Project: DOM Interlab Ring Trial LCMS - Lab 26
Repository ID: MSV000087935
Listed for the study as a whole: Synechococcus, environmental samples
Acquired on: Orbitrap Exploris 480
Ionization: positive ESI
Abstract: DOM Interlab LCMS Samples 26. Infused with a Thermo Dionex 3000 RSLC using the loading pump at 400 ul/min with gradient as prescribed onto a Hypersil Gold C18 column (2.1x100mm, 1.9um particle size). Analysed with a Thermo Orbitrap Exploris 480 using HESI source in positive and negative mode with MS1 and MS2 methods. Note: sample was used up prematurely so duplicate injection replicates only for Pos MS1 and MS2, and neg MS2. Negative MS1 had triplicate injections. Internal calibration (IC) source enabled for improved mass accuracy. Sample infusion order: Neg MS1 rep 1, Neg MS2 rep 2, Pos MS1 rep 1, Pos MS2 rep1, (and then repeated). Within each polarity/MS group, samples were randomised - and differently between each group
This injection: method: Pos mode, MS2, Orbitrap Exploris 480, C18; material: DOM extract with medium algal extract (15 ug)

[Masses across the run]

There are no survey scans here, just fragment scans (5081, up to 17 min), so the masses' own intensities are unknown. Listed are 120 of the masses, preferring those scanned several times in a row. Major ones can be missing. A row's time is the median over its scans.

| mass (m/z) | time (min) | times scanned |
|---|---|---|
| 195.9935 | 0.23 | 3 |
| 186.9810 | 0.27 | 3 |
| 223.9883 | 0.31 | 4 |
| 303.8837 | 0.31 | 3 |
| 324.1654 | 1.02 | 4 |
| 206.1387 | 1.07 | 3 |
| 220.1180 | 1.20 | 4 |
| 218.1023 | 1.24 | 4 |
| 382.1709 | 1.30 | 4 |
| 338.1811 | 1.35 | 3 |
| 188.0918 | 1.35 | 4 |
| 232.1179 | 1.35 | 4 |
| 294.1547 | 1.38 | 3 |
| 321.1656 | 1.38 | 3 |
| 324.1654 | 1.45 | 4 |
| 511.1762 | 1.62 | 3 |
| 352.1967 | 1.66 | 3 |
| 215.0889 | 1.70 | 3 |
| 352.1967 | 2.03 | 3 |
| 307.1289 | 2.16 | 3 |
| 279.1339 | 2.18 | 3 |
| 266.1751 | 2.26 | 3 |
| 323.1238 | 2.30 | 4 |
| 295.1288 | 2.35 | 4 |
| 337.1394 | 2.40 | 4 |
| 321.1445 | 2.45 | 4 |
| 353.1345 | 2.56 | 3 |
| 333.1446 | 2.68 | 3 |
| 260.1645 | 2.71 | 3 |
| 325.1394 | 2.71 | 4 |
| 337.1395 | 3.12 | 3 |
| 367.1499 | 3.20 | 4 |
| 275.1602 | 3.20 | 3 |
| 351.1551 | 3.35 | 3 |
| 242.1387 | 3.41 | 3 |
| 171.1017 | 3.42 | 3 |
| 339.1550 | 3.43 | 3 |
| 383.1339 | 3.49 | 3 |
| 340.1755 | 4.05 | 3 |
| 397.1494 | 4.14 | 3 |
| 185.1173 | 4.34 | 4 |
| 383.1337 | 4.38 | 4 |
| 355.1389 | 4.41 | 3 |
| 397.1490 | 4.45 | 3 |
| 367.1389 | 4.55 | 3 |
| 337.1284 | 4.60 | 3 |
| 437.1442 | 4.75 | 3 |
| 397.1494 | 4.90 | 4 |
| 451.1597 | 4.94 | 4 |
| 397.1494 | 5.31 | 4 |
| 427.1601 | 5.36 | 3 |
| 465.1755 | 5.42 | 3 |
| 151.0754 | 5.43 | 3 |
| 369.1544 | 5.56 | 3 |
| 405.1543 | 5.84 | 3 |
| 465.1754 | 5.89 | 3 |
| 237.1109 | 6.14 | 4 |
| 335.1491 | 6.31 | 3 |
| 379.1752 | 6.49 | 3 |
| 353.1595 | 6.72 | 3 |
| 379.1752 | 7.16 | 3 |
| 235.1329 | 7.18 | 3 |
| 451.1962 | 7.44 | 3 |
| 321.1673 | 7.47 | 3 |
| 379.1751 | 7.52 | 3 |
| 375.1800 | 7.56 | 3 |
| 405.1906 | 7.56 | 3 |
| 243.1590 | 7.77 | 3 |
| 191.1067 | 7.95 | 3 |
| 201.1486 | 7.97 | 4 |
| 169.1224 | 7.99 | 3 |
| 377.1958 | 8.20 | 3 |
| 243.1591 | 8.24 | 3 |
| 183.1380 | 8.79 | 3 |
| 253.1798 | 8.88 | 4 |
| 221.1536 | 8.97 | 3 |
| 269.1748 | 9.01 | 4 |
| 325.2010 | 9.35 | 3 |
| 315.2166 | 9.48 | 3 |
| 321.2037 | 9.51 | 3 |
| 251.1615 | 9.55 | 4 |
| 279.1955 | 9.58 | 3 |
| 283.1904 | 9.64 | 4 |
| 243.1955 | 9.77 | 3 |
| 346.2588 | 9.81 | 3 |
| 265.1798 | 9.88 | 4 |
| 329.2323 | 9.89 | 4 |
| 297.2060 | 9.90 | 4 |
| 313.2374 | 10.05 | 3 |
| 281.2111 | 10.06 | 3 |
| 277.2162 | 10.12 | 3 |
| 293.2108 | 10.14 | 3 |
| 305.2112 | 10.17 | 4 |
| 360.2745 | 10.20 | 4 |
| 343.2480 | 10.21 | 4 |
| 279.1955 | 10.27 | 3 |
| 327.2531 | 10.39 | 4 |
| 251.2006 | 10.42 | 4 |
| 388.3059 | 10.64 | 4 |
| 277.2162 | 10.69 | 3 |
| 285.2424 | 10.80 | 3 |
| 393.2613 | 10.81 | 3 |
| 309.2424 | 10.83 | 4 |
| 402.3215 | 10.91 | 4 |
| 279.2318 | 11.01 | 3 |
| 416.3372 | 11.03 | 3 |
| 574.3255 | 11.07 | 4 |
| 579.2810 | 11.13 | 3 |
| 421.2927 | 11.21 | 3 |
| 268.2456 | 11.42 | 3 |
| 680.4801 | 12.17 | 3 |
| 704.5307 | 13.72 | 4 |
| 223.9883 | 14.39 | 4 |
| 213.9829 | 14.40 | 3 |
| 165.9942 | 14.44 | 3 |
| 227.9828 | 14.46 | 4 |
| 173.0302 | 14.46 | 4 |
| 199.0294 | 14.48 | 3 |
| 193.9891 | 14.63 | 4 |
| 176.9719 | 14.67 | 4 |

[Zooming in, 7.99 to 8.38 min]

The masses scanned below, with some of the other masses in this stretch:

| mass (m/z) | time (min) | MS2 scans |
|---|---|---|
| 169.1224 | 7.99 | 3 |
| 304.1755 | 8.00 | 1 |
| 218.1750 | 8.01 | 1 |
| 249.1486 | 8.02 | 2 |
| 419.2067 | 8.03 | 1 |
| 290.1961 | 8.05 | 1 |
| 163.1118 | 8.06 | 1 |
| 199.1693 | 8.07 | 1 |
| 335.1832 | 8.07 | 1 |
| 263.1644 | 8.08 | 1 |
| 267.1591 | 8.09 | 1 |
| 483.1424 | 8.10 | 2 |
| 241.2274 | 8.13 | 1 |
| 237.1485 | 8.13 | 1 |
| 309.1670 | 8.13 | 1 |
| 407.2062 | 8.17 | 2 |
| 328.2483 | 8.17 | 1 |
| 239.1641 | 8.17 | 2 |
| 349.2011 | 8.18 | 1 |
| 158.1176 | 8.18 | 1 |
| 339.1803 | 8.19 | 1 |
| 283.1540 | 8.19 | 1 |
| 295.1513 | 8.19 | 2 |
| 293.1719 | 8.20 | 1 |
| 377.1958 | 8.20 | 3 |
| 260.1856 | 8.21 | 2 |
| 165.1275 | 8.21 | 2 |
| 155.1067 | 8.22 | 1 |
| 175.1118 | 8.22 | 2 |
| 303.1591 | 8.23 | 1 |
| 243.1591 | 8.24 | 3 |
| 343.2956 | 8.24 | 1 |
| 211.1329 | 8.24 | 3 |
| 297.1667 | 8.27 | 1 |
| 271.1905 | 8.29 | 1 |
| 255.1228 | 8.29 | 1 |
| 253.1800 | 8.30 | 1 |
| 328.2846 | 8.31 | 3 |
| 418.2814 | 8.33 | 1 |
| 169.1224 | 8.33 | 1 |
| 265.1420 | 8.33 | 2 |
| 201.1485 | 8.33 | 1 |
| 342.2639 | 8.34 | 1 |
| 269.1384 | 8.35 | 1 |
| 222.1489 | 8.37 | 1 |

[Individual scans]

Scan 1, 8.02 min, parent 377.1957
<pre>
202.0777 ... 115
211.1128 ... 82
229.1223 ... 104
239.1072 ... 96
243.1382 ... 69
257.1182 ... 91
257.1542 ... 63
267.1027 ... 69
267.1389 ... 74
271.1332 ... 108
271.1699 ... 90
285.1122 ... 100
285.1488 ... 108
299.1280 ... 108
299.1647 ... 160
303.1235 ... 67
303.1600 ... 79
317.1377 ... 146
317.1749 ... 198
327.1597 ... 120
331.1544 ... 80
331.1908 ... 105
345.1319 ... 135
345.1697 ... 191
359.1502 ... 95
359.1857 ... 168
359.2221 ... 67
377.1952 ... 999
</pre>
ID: Ion formula C21H29O6+; adduct and structure open.
Peak assignments: m/z 229.1223 C15H17O2+; m/z 243.1382 C16H19O2+; m/z 257.1182 C16H17O3+; m/z 257.1542 C17H21O2+; m/z 267.1389 C18H19O2+; m/z 271.1332 C17H19O3+; m/z 271.1699 C18H23O2+; m/z 285.1488 C18H21O3+ (C3H8O3 lost); m/z 299.1280 C18H19O4+; m/z 299.1647 C19H23O3+ (C2H6O3 lost); m/z 303.1235 C17H19O5+ (C4H10O lost); m/z 303.1600 C18H23O4+ (C3H6O2 lost); m/z 317.1377 C18H21O5+ (C3H8O lost); m/z 317.1749 C19H25O4+ (C2H4O2 lost); m/z 327.1597 C20H23O4+; m/z 331.1544 C19H23O5+ (C2H6O lost); m/z 331.1908 C20H27O4+ (CH2O2 lost); m/z 345.1697 C20H25O5+ (CH4O lost); m/z 359.1857 C21H27O5+ (H2O lost); m/z 377.1952 C21H29O6+ precursor

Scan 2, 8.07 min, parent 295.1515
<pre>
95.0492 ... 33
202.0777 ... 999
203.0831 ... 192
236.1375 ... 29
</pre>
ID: Ion formula C14H24NaO5+; adduct and structure open. This ion alone may not settle the call. Some main peaks are unassigned, so the spectrum may be mixed.

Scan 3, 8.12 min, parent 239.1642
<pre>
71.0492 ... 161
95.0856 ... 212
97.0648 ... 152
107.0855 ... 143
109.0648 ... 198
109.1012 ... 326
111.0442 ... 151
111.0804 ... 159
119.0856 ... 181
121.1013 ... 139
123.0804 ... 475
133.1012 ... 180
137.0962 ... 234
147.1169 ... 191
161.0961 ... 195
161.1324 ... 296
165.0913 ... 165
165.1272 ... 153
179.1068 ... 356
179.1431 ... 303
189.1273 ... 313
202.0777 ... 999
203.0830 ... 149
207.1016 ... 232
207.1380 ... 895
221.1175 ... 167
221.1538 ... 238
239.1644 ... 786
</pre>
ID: Ion formula C14H23O3+; adduct and structure open.
Peak assignments: m/z 71.0492 C4H7O+; m/z 95.0856 C7H11+; m/z 97.0648 C6H9O+; m/z 107.0855 C8H11+; m/z 109.0648 C7H9O+; m/z 109.1012 C8H13+; m/z 111.0442 C6H7O2+; m/z 111.0804 C7H11O+; m/z 119.0856 C9H11+; m/z 121.1013 C9H13+; m/z 123.0804 C8H11O+; m/z 133.1012 C10H13+; m/z 137.0962 C9H13O+; m/z 147.1169 C11H15+ (C3H8O3 lost); m/z 161.0961 C11H13O+; m/z 161.1324 C12H17+ (C2H6O3 lost); m/z 165.0913 C10H13O2+ (C4H10O lost); m/z 165.1272 C11H17O+ (C3H6O2 lost); m/z 179.1068 C11H15O2+ (C3H8O lost); m/z 179.1431 C12H19O+ (C2H4O2 lost); m/z 189.1273 C13H17O+; m/z 207.1380 C13H19O2+ (CH4O lost); m/z 221.1538 C14H21O2+ (H2O lost); m/z 239.1644 C14H23O3+ precursor

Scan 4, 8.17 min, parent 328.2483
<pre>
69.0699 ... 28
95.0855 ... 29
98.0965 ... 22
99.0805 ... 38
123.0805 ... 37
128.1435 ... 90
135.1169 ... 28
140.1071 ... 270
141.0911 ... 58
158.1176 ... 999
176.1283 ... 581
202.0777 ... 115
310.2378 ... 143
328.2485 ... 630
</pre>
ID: C18H33NO4, [M+H]+: CC(C)CC1NC(=O)CCCCCCCC(C)OC(=O)CC1O or an isomer (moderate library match).
Peak assignments: m/z 123.0805 C8H11O+; m/z 135.1169 C10H15+; m/z 140.1071 C8H14NO+; m/z 158.1176 C8H16NO2+; m/z 176.1283 C8H18NO3+; m/z 310.2378 C18H32NO3+ (H2O lost); m/z 328.2485 C18H34NO4+ precursor

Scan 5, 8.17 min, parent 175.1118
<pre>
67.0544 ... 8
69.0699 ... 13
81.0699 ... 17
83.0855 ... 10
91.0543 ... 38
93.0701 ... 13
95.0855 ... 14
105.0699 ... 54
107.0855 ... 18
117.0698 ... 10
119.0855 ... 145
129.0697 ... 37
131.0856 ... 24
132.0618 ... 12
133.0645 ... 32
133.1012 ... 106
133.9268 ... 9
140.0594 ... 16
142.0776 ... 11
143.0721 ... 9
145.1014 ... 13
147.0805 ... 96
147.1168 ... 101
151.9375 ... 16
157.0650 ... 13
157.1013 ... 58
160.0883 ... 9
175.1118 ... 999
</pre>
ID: Ion formula C12H15O+; adduct and structure open. Possibly formed in the source.
Peak assignments: m/z 67.0544 C5H7+; m/z 69.0699 C5H9+; m/z 81.0699 C6H9+ (C6H6O lost); m/z 83.0855 C6H11+ (C6H4O lost); m/z 91.0543 C7H7+ (C5H8O lost); m/z 93.0701 C7H9+ (C5H6O lost); m/z 95.0855 C7H11+ (C5H4O lost); m/z 105.0699 C8H9+ (C4H6O lost); m/z 107.0855 C8H11+ (C4H4O lost); m/z 117.0698 C9H9+ (C3H6O lost); m/z 119.0855 C9H11+ (C3H4O lost); m/z 129.0697 C10H9+ (C2H6O lost); m/z 131.0856 C10H11+ (C2H4O lost); m/z 133.0645 C9H9O+ (C3H6 lost); m/z 133.1012 C10H13+ (C2H2O lost); m/z 145.1014 C11H13+ (CH2O lost); m/z 147.0805 C10H11O+ (C2H4 lost); m/z 147.1168 C11H15+ (CO lost); m/z 157.1013 C12H13+ (H2O lost); m/z 175.1118 C12H15O+ precursor

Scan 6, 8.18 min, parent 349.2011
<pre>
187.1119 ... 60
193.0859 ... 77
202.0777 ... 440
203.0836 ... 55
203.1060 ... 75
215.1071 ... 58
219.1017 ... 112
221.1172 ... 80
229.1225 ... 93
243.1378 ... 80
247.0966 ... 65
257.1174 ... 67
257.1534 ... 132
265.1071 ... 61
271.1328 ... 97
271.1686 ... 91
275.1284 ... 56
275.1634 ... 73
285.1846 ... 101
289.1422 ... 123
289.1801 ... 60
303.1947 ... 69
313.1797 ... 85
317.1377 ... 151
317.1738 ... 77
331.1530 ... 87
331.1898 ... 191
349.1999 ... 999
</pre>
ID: Likely formula C20H28O5 ([M+H]+, ion C20H29O5+).
Peak assignments: m/z 187.1119 C13H15O+; m/z 193.0859 C11H13O3+; m/z 203.1060 C13H15O2+; m/z 215.1071 C14H15O2+; m/z 219.1017 C13H15O3+; m/z 221.1172 C13H17O3+; m/z 229.1225 C15H17O2+; m/z 243.1378 C16H19O2+; m/z 247.0966 C14H15O4+; m/z 257.1534 C17H21O2+ (C3H8O3 lost); m/z 265.1071 C14H17O5+ (C6H12 lost); m/z 271.1328 C17H19O3+; m/z 271.1686 C18H23O2+ (C2H6O3 lost); m/z 275.1284 C16H19O4+ (C4H10O lost); m/z 275.1634 C17H23O3+ (C3H6O2 lost); m/z 285.1846 C19H25O2+ (CH2O2 + H2O lost); m/z 289.1801 C18H25O3+ (C2H4O2 lost); m/z 303.1947 C19H27O3+ (CH2O2 lost); m/z 313.1797 C20H25O3+ (2 H2O lost); m/z 317.1738 C19H25O4+ (CH4O lost); m/z 331.1898 C20H27O4+ (H2O lost); m/z 349.1999 C20H29O5+ precursor

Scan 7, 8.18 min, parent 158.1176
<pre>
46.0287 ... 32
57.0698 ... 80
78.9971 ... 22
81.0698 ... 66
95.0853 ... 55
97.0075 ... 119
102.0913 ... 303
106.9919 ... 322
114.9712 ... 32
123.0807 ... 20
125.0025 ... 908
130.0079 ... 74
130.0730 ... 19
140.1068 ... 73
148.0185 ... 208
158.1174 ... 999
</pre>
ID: Best ion formula, uncertain: C8H16NO2+. This spectrum alone may not be enough to confirm it.

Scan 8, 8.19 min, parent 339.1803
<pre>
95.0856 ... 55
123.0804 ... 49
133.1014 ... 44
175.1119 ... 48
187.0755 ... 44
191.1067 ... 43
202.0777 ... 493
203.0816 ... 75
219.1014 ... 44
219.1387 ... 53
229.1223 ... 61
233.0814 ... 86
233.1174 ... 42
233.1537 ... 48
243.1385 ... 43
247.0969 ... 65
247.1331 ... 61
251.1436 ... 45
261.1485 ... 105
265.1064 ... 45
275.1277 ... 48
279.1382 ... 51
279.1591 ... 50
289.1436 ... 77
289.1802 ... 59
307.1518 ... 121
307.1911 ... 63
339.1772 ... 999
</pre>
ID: Losses from the precursor: C2H4O2 to 279.1591. Ranked ion formulas (unconfirmed): C18H27O6+ 0.64. Top candidate: [M+H]+ of C18H26O6. Under C18H27O6+: assigned product ions: 289.1436 C17H21O4+, 279.1591 C16H23O4+, 275.1277 C16H19O4+, 265.1064 C14H17O5+, 261.1485 C16H21O3+, 247.1331 C15H19O3+, 243.1385 C16H19O2+, 233.1537 C15H21O2+, 233.1174 C14H17O3+, 229.1223 C15H17O2+, 219.1387 C14H19O2+, 219.1014 C13H15O3+, 191.1067 C12H15O2+, 175.1119 C12H15O+, 133.1014 C10H13+, 123.0804 C8H11O+, 95.0856 C7H11+.

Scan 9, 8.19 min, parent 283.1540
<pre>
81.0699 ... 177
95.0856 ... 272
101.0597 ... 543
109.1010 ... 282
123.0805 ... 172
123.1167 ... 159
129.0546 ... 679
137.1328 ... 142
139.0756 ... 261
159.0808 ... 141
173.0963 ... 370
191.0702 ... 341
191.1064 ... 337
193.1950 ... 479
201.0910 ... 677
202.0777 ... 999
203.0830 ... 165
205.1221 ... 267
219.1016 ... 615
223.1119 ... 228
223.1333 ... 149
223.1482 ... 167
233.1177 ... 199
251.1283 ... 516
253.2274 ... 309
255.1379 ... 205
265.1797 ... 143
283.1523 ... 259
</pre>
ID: Ion formula C15H23O5+; adduct and structure open.
Peak assignments: m/z 81.0699 C6H9+; m/z 95.0856 C7H11+; m/z 101.0597 C5H9O2+; m/z 109.1010 C8H13+; m/z 123.0805 C8H11O+; m/z 123.1167 C9H15+; m/z 129.0546 C6H9O3+; m/z 137.1328 C10H17+; m/z 139.0756 C8H11O2+; m/z 173.0963 C12H13O+; m/z 191.1064 C12H15O2+ (C3H8O3 lost); m/z 201.0910 C13H13O2+; m/z 205.1221 C13H17O2+ (C2H6O3 lost); m/z 219.1016 C13H15O3+; m/z 223.1333 C13H19O3+ (C2H4O2 lost); m/z 233.1177 C14H17O3+; m/z 251.1283 C14H19O4+ (CH4O lost); m/z 283.1523 C15H23O5+ precursor

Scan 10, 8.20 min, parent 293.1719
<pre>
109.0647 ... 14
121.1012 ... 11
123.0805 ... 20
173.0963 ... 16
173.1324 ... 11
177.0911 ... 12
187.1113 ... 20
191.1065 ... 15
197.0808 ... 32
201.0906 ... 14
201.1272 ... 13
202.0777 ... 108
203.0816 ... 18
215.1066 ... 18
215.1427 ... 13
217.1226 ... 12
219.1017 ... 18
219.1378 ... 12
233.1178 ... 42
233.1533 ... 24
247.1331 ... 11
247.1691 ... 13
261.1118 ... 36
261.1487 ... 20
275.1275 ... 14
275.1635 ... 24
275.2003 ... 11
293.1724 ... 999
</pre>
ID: By mass alone: 123.0805 C8H11O+, 121.1012 C9H13+, 109.0647 C7H9O+.

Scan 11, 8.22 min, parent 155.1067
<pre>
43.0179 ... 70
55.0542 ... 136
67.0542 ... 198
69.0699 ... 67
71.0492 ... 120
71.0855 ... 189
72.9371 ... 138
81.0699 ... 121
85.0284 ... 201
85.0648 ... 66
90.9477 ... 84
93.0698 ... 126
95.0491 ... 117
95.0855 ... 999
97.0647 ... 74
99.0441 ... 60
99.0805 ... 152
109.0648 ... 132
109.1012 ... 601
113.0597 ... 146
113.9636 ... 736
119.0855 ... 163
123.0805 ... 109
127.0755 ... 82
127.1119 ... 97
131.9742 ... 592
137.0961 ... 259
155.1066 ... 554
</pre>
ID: Likely formula C9H14O2 ([M+H]+, ion C9H15O2+).
Peak assignments: m/z 43.0179 C2H3O+; m/z 55.0542 C4H7+; m/z 67.0542 C5H7+ (C4H8O2 lost); m/z 69.0699 C5H9+ (C4H6O2 lost); m/z 71.0492 C4H7O+ (C5H8O lost); m/z 71.0855 C5H11+ (C4H4O2 lost); m/z 81.0699 C6H9+ (C3H6O2 lost); m/z 85.0284 C4H5O2+ (C5H10 lost); m/z 85.0648 C5H9O+ (C4H6O lost); m/z 93.0698 C7H9+ (C2H6O2 lost); m/z 95.0491 C6H7O+ (C3H8O lost); m/z 95.0855 C7H11+ (C2H4O2 lost); m/z 97.0647 C6H9O+ (C3H6O lost); m/z 99.0441 C5H7O2+ (C4H8 lost); m/z 99.0805 C6H11O+ (C3H4O lost); m/z 109.0648 C7H9O+ (C2H6O lost); m/z 109.1012 C8H13+ (CH2O2 lost); m/z 113.0597 C6H9O2+ (C3H6 lost); m/z 119.0855 C9H11+ (2 H2O lost); m/z 123.0805 C8H11O+ (CH4O lost); m/z 127.0755 C7H11O2+ (C2H4 lost); m/z 127.1119 C8H15O+ (CO lost); m/z 137.0961 C9H13O+ (H2O lost); m/z 155.1066 C9H15O2+ precursor
Chance of each structure for C9H14O2 [M+H]+: 6% 4-Oxo-2-nonenal, CCCCCC(=O)C=CC=O; 6% 5-pentyl-3H-furan-2-one, CCCCCC1=CCC(=O)O1; 3% 2-propan-2-ylcyclohexane-1,4-dione, CC(C)C1CC(=O)CCC1=O; 85% none of these

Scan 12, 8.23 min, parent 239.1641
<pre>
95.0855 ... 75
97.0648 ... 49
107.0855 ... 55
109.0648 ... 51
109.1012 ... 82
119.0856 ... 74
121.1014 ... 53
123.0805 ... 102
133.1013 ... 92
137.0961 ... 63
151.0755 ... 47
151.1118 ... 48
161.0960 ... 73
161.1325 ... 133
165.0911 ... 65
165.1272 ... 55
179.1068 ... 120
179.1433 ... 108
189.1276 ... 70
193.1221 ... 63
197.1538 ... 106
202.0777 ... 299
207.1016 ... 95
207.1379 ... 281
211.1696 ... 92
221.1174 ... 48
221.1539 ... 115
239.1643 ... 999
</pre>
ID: Ion formula C14H23O3+; adduct and structure open.
Peak assignments: m/z 95.0855 C7H11+; m/z 97.0648 C6H9O+; m/z 107.0855 C8H11+; m/z 109.0648 C7H9O+; m/z 109.1012 C8H13+; m/z 119.0856 C9H11+; m/z 121.1014 C9H13+; m/z 123.0805 C8H11O+; m/z 133.1013 C10H13+; m/z 137.0961 C9H13O+; m/z 151.0755 C9H11O2+ (C5H12O lost); m/z 151.1118 C10H15O+ (C4H8O2 lost); m/z 161.0960 C11H13O+; m/z 161.1325 C12H17+ (C2H6O3 lost); m/z 165.0911 C10H13O2+ (C4H10O lost); m/z 165.1272 C11H17O+ (C3H6O2 lost); m/z 179.1068 C11H15O2+ (C3H8O lost); m/z 179.1433 C12H19O+ (C2H4O2 lost); m/z 189.1276 C13H17O+; m/z 193.1221 C12H17O2+ (C2H6O lost); m/z 197.1538 C12H21O2+ (C2H2O lost); m/z 207.1379 C13H19O2+ (CH4O lost); m/z 211.1696 C13H23O2+ (CO lost); m/z 221.1539 C14H21O2+ (H2O lost); m/z 239.1643 C14H23O3+ precursor

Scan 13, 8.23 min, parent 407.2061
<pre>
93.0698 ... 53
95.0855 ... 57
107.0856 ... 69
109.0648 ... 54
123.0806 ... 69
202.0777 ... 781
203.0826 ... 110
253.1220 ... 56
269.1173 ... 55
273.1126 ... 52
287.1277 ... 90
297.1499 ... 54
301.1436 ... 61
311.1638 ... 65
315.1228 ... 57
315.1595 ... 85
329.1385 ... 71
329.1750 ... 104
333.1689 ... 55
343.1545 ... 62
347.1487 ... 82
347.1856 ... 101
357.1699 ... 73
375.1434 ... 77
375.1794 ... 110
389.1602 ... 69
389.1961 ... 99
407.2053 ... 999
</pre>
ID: Likely formula C22H30O7 ([M+H]+, ion C22H31O7+).
Peak assignments: m/z 93.0698 C7H9+; m/z 95.0855 C7H11+; m/z 107.0856 C8H11+; m/z 109.0648 C7H9O+; m/z 123.0806 C8H11O+; m/z 273.1126 C16H17O4+; m/z 287.1277 C17H19O4+; m/z 301.1436 C18H21O4+; m/z 311.1638 C20H23O3+; m/z 315.1595 C19H23O4+ (C3H8O3 lost); m/z 329.1385 C19H21O5+; m/z 329.1750 C20H25O4+ (C2H6O3 lost); m/z 333.1689 C19H25O5+ (C3H6O2 lost); m/z 343.1545 C20H23O5+; m/z 347.1487 C19H23O6+ (C3H8O lost); m/z 347.1856 C20H27O5+ (C2H4O2 lost); m/z 357.1699 C21H25O5+; m/z 375.1794 C21H27O6+ (CH4O lost); m/z 389.1961 C22H29O6+ (H2O lost); m/z 407.2053 C22H31O7+ precursor

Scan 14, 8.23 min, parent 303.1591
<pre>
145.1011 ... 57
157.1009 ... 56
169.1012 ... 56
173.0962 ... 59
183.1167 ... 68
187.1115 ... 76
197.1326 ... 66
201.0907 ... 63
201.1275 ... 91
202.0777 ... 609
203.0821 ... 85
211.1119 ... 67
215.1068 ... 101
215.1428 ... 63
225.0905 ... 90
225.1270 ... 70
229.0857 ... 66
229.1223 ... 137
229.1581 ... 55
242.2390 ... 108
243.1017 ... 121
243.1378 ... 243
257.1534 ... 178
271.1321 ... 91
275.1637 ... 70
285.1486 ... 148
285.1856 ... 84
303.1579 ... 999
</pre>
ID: Ion formula C18H23O4+; adduct and structure open.
Peak assignments: m/z 145.1011 C11H13+; m/z 157.1009 C12H13+; m/z 169.1012 C13H13+; m/z 173.0962 C12H13O+; m/z 183.1167 C14H15+; m/z 187.1115 C13H15O+; m/z 197.1326 C15H17+; m/z 201.0907 C13H13O2+; m/z 201.1275 C14H17O+; m/z 211.1119 C15H15O+ (C3H8O3 lost); m/z 215.1068 C14H15O2+ (C4H8O2 lost); m/z 215.1428 C15H19O+ (C3H4O3 lost); m/z 225.0905 C15H13O2+; m/z 225.1270 C16H17O+ (C2H6O3 lost); m/z 229.0857 C14H13O3+ (C4H10O lost); m/z 229.1223 C15H17O2+ (C3H6O2 lost); m/z 229.1581 C16H21O+ (C2H2O3 lost); m/z 243.1017 C15H15O3+ (C3H8O lost); m/z 243.1378 C16H19O2+ (C2H4O2 lost); m/z 257.1534 C17H21O2+ (CH2O2 lost); m/z 271.1321 C17H19O3+ (CH4O lost); m/z 275.1637 C17H23O3+ (CO lost); m/z 285.1486 C18H21O3+ (H2O lost); m/z 303.1579 C18H23O4+ precursor

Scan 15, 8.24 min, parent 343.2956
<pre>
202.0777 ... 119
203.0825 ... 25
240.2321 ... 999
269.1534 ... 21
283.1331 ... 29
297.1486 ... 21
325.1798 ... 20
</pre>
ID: Ion formula C19H39N2O3+; adduct and structure open. Class: Carboxylic acids and derivatives.
Peak assignments: m/z 240.2321 C15H30NO+

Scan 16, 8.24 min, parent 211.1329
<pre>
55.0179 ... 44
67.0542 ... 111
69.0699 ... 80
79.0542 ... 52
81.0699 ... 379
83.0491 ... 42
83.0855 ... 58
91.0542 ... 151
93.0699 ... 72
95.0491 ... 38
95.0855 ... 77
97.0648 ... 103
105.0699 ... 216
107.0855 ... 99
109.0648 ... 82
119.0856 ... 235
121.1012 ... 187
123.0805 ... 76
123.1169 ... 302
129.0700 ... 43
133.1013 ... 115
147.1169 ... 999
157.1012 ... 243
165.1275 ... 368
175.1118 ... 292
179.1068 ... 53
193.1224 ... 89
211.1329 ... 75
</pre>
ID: Ion formula C12H19O3+; adduct and structure open.
Peak assignments: m/z 55.0179 C3H3O+; m/z 67.0542 C5H7+; m/z 69.0699 C5H9+; m/z 79.0542 C6H7+; m/z 81.0699 C6H9+; m/z 83.0491 C5H7O+; m/z 83.0855 C6H11+; m/z 91.0542 C7H7+; m/z 93.0699 C7H9+; m/z 95.0855 C7H11+; m/z 97.0648 C6H9O+; m/z 105.0699 C8H9+; m/z 107.0855 C8H11+; m/z 109.0648 C7H9O+; m/z 119.0856 C9H11+ (C3H8O3 lost); m/z 121.1012 C9H13+ (C3H6O3 lost); m/z 123.0805 C8H11O+ (C4H8O2 lost); m/z 123.1169 C9H15+ (C3H4O3 lost); m/z 129.0700 C10H9+; m/z 133.1013 C10H13+ (C2H6O3 lost); m/z 147.1169 C11H15+ (CH2O2 + H2O lost); m/z 157.1012 C12H13+ (3 H2O lost); m/z 165.1275 C11H17O+ (CH2O2 lost); m/z 175.1118 C12H15O+ (2 H2O lost); m/z 179.1068 C11H15O2+ (CH4O lost); m/z 193.1224 C12H17O2+ (H2O lost); m/z 211.1329 C12H19O3+ precursor

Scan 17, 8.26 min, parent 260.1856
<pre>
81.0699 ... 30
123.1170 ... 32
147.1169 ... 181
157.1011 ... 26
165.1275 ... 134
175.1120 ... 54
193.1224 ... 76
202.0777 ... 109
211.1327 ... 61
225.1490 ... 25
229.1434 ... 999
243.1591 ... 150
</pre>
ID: Ion formula C13H26NO4+; adduct and structure open.
Peak assignments: m/z 147.1169 C11H15+; m/z 165.1275 C11H17O+; m/z 175.1120 C12H15O+; m/z 193.1224 C12H17O2+; m/z 211.1327 C12H19O3+; m/z 229.1434 C12H21O4+ (CH5N lost); m/z 243.1591 C13H23O4+ (NH3 lost)

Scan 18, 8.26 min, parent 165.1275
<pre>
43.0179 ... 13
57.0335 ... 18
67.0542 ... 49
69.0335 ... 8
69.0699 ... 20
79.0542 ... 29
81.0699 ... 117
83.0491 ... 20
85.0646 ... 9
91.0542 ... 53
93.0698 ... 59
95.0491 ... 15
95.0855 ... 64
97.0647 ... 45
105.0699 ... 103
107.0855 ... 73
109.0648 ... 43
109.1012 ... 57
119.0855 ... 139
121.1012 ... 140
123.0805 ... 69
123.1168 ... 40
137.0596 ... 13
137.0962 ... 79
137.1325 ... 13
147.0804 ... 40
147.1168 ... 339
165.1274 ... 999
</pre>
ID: Ion formula C11H17O+; adduct and structure open. Class: Organooxygen compounds. Possibly formed in the source.
Peak assignments: m/z 57.0335 C3H5O+; m/z 67.0542 C5H7+ (C6H10O lost); m/z 69.0699 C5H9+ (C6H8O lost); m/z 79.0542 C6H7+ (C5H10O lost); m/z 81.0699 C6H9+ (C5H8O lost); m/z 83.0491 C5H7O+ (C6H10 lost); m/z 91.0542 C7H7+ (C4H10O lost); m/z 93.0698 C7H9+ (C4H8O lost); m/z 95.0491 C6H7O+ (C5H10 lost); m/z 95.0855 C7H11+ (C4H6O lost); m/z 97.0647 C6H9O+ (C5H8 lost); m/z 105.0699 C8H9+ (C3H8O lost); m/z 107.0855 C8H11+ (C3H6O lost); m/z 109.0648 C7H9O+ (C4H8 lost); m/z 109.1012 C8H13+ (C3H4O lost); m/z 119.0855 C9H11+ (C2H6O lost); m/z 121.1012 C9H13+ (C2H4O lost); m/z 123.0805 C8H11O+ (C3H6 lost); m/z 123.1168 C9H15+ (C2H2O lost); m/z 137.0962 C9H13O+ (C2H4 lost); m/z 147.1168 C11H15+ (H2O lost); m/z 165.1274 C11H17O+ precursor

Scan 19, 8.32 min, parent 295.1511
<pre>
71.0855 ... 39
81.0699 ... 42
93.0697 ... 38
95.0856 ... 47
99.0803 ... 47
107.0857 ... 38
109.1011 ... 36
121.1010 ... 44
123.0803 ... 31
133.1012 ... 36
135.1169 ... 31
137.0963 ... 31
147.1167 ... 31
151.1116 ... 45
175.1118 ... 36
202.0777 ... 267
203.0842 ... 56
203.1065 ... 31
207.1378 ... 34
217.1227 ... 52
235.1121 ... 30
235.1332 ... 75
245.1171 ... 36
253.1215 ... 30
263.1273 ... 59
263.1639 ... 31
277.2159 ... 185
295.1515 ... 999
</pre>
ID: Best ion formula, uncertain: C14H24NaO5+. This ion alone may not settle the call.
Peak assignments: m/z 71.0855 C5H11+; m/z 81.0699 C6H9+; m/z 93.0697 C7H9+; m/z 95.0856 C7H11+; m/z 99.0803 C6H11O+; m/z 107.0857 C8H11+; m/z 109.1011 C8H13+; m/z 121.1010 C9H13+; m/z 123.0803 C8H11O+; m/z 133.1012 C10H13+; m/z 135.1169 C10H15+; m/z 137.0963 C9H13O+; m/z 147.1167 C11H15+; m/z 151.1116 C10H15O+; m/z 175.1118 C12H15O+; m/z 203.1065 C13H15O2+; m/z 207.1378 C13H19O2+; m/z 217.1227 C14H17O2+; m/z 235.1332 C14H19O3+; m/z 295.1515 C14H24NaO5+ precursor

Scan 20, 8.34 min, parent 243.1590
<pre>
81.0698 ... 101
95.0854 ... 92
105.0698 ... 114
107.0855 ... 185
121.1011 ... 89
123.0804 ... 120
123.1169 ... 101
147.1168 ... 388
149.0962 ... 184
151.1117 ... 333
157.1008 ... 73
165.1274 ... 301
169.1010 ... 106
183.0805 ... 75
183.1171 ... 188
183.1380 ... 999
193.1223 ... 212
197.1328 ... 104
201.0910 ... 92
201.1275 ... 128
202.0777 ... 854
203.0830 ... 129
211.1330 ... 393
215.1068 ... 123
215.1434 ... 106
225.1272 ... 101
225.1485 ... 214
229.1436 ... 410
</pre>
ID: Likely formula C13H22O4 ([M+H]+, ion C13H23O4+).
Peak assignments: m/z 81.0698 C6H9+; m/z 95.0854 C7H11+; m/z 105.0698 C8H9+; m/z 107.0855 C8H11+; m/z 121.1011 C9H13+; m/z 123.0804 C8H11O+; m/z 123.1169 C9H15+; m/z 147.1168 C11H15+; m/z 149.0962 C10H13O+; m/z 151.1117 C10H15O+ (C3H8O3 lost); m/z 157.1008 C12H13+; m/z 165.1274 C11H17O+ (C2H6O3 lost); m/z 183.1380 C11H19O2+ (C2H4O2 lost); m/z 193.1223 C12H17O2+; m/z 211.1330 C12H19O3+ (CH4O lost); m/z 225.1485 C13H21O3+ (H2O lost); m/z 229.1436 C12H21O4+ (CH2 lost)

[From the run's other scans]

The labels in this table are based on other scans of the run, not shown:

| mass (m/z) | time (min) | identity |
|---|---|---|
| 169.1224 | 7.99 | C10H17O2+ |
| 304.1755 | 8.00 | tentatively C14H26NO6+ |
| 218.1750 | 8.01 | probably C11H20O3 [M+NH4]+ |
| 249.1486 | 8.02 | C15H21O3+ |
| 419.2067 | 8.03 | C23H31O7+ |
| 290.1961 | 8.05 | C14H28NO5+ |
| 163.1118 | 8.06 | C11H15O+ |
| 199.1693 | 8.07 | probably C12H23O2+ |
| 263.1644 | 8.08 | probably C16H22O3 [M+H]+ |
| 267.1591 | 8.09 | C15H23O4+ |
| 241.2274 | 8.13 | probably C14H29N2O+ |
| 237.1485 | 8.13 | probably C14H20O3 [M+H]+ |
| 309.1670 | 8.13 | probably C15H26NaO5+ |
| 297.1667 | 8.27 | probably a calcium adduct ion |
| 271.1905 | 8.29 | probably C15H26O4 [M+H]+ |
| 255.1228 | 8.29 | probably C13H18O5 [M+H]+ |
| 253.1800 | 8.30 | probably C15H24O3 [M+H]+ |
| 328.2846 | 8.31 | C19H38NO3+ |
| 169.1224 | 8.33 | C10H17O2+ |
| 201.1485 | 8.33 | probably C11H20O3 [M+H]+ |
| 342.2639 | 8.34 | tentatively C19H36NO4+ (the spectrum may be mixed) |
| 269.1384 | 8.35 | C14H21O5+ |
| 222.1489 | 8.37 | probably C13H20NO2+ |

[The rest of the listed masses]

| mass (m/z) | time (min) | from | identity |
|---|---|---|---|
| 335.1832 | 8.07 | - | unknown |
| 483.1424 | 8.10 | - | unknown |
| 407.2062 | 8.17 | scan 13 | probably C22H30O7 [M+H]+ |
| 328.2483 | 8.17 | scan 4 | tentatively CC(C)CC1NC(=O)CCCCCCCC(C)OC(=O)CC1O or an isomer, C18H33NO4 [M+H]+ |
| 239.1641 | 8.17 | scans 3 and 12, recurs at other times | C14H23O3+ (perhaps background, or a peak's tail) |
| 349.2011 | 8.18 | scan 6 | probably C20H28O5 [M+H]+ |
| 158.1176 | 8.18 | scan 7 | tentatively C8H16NO2+ |
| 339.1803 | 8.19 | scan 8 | unknown |
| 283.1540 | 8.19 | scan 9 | C15H23O5+ |
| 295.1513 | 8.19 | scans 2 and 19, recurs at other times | probably C14H24NaO5+ (the spectrum may be mixed) (perhaps background, or a peak's tail) |
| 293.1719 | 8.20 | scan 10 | unknown |
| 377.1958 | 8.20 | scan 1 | C21H29O6+ |
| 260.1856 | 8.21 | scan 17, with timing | probably [M+NH4]+ of the molecule that gives 243.1591 (C13H22O4) |
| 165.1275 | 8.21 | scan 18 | C11H17O+ |
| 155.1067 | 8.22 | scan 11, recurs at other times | probably C9H14O2 [M+H]+ (perhaps background, or a peak's tail) |
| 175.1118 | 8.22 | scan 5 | C12H15O+ |
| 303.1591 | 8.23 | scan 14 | C18H23O4+ |
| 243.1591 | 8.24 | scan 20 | probably C13H22O4 [M+H]+ |
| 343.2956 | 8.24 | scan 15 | C19H39N2O3+ |
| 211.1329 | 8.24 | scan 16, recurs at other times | C12H19O3+ (perhaps background, or a peak's tail) |
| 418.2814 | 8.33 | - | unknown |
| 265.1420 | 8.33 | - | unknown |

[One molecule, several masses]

- At 8.24 min, 2 masses probably come from one molecule, C13H22O4: 243.1591 [M+H]+ and 260.1856 [M+NH4]+.